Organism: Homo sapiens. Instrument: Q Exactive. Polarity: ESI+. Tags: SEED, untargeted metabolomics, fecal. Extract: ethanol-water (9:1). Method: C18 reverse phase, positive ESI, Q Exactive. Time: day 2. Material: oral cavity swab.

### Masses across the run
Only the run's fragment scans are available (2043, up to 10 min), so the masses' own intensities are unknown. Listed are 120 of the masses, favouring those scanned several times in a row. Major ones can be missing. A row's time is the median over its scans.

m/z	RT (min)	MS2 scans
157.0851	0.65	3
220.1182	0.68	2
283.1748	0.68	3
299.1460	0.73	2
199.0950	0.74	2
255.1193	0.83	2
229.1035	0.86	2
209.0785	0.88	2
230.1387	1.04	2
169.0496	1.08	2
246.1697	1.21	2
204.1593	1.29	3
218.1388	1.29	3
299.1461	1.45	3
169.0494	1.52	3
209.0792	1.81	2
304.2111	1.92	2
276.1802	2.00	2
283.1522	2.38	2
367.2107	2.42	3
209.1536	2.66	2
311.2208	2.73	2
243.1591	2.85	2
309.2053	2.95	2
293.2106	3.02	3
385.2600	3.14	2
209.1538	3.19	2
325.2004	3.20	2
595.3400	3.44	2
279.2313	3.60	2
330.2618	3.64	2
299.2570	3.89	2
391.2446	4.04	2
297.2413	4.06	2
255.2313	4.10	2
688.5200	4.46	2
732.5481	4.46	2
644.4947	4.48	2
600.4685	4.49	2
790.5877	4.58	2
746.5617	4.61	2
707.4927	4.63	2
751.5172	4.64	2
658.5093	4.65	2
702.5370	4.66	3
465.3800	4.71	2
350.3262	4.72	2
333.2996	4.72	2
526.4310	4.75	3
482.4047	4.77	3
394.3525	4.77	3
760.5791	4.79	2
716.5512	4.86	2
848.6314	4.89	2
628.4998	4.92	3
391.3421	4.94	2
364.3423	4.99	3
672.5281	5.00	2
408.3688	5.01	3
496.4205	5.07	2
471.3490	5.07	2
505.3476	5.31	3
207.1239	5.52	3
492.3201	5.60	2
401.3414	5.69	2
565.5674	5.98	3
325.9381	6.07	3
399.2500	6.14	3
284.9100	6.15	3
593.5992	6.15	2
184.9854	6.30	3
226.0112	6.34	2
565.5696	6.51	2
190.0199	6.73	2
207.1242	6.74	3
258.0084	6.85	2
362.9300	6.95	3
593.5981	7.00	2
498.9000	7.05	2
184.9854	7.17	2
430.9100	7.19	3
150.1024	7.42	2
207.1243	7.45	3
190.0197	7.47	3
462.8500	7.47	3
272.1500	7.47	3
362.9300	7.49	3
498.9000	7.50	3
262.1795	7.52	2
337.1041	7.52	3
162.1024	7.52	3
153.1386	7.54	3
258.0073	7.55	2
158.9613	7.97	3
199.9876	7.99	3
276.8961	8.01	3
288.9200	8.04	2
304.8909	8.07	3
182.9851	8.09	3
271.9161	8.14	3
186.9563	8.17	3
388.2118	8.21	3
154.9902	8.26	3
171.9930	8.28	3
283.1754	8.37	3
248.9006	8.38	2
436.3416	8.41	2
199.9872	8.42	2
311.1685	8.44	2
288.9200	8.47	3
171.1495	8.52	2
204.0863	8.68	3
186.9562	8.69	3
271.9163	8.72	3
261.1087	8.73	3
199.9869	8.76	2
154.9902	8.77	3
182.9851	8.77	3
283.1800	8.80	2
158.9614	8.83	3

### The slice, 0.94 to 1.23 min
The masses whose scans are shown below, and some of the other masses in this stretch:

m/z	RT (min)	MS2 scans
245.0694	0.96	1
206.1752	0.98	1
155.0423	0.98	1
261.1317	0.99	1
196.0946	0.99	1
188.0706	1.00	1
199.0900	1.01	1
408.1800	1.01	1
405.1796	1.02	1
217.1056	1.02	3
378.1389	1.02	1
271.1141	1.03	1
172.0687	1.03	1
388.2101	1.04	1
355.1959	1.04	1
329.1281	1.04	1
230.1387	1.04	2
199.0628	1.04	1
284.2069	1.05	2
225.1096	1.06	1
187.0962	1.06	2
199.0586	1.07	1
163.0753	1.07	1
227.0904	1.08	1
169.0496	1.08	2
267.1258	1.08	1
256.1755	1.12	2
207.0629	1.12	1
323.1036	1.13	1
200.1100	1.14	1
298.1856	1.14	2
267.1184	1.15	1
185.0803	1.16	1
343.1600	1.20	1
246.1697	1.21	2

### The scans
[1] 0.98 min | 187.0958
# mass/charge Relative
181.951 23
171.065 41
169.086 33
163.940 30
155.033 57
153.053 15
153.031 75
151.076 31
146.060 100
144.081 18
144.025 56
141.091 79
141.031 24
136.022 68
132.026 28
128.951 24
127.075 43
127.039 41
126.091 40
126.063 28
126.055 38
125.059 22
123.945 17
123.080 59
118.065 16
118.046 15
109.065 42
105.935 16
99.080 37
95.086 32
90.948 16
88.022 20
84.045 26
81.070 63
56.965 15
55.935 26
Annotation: Ion C9H15O4+, likely [M+H]+ of C9H14O4; structure open. Some main peaks are unassigned, so the spectrum may be mixed.

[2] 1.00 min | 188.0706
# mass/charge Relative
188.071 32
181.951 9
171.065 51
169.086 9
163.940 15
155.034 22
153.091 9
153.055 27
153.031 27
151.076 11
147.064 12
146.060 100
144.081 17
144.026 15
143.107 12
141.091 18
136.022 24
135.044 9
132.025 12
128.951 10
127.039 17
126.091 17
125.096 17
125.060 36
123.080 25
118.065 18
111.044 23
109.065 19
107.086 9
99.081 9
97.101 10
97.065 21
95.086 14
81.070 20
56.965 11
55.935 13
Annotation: Ion formula probably C11H10NO2+. Some main peaks are unassigned, so the spectrum may be mixed.

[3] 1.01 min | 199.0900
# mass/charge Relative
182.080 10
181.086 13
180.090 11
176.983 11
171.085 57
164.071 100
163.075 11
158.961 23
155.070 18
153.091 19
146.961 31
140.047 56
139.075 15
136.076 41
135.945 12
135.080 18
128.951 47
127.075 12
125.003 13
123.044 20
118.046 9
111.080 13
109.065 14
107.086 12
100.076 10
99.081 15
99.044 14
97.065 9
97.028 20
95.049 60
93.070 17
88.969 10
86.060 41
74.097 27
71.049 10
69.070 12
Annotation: Low-mass fragments fit 107.086 C8H11+, 93.070 C7H9+, 86.060 C4H8NO+, 74.097 C4H12N+, 69.070 C5H9+.

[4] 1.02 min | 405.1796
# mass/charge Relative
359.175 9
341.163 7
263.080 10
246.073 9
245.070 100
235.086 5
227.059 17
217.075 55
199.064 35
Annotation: Ranked ion formulas (unconfirmed): C16H29N4O6S+ 0.16.

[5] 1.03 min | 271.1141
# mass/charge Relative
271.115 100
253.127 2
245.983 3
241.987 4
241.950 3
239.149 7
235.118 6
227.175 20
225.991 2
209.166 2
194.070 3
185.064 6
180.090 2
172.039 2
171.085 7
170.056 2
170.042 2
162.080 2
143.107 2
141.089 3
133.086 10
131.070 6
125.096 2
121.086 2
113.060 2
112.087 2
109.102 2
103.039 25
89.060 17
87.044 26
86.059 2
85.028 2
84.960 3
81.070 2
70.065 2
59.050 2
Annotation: Ion formula probably C11H20NaO6+. Another ion of the same compound would help confirm this.
Peak formulas, by exact mass:
  59.050 C3H7O+
  81.070 C6H9+
  85.028 C4H5O2+
  87.044 C4H7O2+
  89.060 C4H9O2+
  103.039 C4H7O3+
  109.102 C8H13+
  113.060 C6H9O2+
  121.086 C5H13O3+
  125.096 C8H13O+
  131.070 C6H11O3+
  133.086 C6H13O3+
  141.089 C6H14NaO2+
  143.107 C8H15O2+
  235.118 C10H19O6+ (loss of CHNa)
  271.115 C11H20NaO6+ precursor

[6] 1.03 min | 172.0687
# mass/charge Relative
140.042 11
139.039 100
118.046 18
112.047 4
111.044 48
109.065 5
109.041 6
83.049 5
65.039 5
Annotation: Ion C8H11O4+, likely [M+H]+ of C8H10O4; structure open. What was isolated is the M+1 isotope of that ion.

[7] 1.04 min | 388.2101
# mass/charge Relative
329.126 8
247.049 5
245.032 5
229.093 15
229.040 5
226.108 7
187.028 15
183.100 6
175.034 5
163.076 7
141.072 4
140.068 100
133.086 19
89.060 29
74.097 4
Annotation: Ion formula probably C22H30NO5+. This scan alone may not settle the call. Some main peaks are unassigned, so the spectrum may be mixed.

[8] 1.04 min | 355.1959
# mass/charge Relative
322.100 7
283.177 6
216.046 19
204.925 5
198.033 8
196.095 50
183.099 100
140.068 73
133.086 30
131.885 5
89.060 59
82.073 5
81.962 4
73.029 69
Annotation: Ion C15H31O9+, likely [M+H]+ of C15H30O9; structure open. Class: Carboxylic acids and derivatives. This scan alone may not settle the call.
Chance of each structure for C15H30O9 [M+H]+:
  O=COCCOCCOCCOCCOCCOCCOCCO (in silico): 0.20
  none of these: 0.80
Peak formulas, by exact mass:
  73.029 C3H5O2+
  89.060 C4H9O2+
  133.086 C6H13O3+

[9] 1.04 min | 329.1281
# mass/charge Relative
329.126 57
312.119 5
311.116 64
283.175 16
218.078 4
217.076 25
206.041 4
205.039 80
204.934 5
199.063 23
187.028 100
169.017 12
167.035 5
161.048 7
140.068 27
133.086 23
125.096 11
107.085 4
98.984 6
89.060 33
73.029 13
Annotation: Low-mass fragments fit 89.060 C4H9O2+, 73.029 C3H5O2+. Ranked ion formulas (unconfirmed): C12H27O6P2+ 0.42.

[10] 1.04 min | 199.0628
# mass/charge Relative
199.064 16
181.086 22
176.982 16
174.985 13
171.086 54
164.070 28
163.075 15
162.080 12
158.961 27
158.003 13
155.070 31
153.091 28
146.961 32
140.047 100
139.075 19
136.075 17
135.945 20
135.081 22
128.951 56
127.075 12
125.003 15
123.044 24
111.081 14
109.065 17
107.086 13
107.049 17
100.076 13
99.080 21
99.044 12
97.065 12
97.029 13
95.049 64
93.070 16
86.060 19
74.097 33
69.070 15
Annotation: Low-mass fragments fit 107.086 C8H11+, 93.070 C7H9+, 86.060 C4H8NO+, 69.070 C5H9+.

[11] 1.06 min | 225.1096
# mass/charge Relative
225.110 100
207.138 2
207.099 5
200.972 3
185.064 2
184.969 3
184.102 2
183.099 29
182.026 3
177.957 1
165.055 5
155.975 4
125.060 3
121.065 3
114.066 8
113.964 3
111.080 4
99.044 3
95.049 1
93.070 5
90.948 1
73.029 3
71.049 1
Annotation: Ion C10H18NaO4+, likely [M+Na]+ of C10H18O4; structure open. This scan alone may not settle the call.
Peak formulas, by exact mass:
  71.049 C4H7O+
  73.029 C3H5O2+
  93.070 C7H9+
  95.049 C6H7O+
  99.044 C5H7O2+
  111.080 C7H11O+
  121.065 C8H9O+
  125.060 C7H9O2+
  183.099 C8H16NaO3+ (loss of C2H2O)
  207.099 C10H16NaO3+ (loss of H2O)
  225.110 C10H18NaO4+ precursor

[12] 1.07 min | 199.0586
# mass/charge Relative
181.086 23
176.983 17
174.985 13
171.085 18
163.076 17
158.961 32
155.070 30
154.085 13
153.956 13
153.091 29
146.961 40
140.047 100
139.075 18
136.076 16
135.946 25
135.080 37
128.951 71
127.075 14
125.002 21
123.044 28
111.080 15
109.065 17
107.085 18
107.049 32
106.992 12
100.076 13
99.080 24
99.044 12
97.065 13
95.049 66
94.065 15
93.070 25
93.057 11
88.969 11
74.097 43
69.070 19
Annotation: Ion C9H11O5+, likely [M+H]+ of C9H10O5; structure open.

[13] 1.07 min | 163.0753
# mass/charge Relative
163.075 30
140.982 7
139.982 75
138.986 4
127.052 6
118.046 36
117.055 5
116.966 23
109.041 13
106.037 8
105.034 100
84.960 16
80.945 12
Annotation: The ion is C10H11O2+. Some main peaks are unassigned, so the spectrum may be mixed.

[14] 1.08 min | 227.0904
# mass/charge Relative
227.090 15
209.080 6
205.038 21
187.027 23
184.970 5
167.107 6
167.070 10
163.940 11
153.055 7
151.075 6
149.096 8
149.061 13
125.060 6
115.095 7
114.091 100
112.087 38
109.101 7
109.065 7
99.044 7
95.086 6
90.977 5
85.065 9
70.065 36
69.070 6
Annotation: Low-mass fragments fit 109.101 C8H13+, 95.086 C7H11+, 70.065 C4H8N+, 69.070 C5H9+.

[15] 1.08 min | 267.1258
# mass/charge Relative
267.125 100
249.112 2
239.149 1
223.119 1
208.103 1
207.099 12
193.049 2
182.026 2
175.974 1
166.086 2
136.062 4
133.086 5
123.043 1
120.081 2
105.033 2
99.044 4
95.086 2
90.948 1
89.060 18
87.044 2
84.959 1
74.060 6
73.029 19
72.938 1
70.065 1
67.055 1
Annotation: Low-mass fragments fit 120.081 C8H10N+, 95.086 C7H11+, 89.060 C4H9O2+, 87.044 C4H7O2+, 74.060 C3H8NO+, 73.029 C3H5O2+, 70.065 C4H8N+, 67.055 C5H7+.

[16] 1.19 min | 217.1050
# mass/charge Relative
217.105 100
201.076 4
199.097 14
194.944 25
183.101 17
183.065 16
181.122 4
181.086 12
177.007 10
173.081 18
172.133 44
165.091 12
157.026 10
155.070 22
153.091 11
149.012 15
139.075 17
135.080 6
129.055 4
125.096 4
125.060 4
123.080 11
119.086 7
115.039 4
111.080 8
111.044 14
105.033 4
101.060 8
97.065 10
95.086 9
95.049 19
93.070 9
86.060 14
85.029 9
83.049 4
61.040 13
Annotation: Ion formula probably C9H14N4NaO+. This scan alone may not settle the call.

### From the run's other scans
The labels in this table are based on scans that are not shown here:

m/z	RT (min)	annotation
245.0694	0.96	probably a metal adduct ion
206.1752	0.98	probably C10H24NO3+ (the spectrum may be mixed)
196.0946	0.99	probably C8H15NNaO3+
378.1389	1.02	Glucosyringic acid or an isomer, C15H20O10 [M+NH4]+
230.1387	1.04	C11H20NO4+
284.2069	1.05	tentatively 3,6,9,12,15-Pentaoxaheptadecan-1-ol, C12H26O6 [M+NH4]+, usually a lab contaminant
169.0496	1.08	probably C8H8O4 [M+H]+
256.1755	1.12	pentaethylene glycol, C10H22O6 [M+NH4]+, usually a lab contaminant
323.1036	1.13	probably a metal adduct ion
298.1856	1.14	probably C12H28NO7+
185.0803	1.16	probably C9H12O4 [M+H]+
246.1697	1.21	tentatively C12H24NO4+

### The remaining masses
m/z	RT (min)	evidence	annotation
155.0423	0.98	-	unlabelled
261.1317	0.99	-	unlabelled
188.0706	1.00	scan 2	tentatively C11H10NO2+ (the spectrum may be mixed)
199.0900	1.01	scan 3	unlabelled
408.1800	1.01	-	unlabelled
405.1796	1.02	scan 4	unlabelled
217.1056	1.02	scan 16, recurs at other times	tentatively C9H14N4NaO+ (perhaps background, or a peak's tail)
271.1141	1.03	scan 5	tentatively C11H20NaO6+
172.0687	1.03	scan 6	perhaps an isotope peak of C8H11O4+
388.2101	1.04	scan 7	tentatively C22H30NO5+ (the spectrum may be mixed)
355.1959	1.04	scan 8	probably C15H30O9 [M+H]+
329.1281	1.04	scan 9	unlabelled
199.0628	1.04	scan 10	unlabelled
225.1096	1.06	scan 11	probably C10H18O4 [M+Na]+
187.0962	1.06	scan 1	probably C9H14O4 [M+H]+ (the spectrum may be mixed)
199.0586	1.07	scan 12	probably C9H10O5 [M+H]+
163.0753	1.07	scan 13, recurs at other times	probably C10H11O2+ (the spectrum may be mixed) (perhaps background, or a peak's tail)
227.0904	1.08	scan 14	unlabelled
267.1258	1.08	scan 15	unlabelled
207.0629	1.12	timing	probably [M+Na]+ of the molecule that gives 185.0803 (C9H12O4)
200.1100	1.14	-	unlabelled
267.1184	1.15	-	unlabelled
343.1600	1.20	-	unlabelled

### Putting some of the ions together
- At 1.16 min, 2 masses probably come from one molecule, C9H12O4: 185.0803 [M+H]+ and 207.0629 [M+Na]+.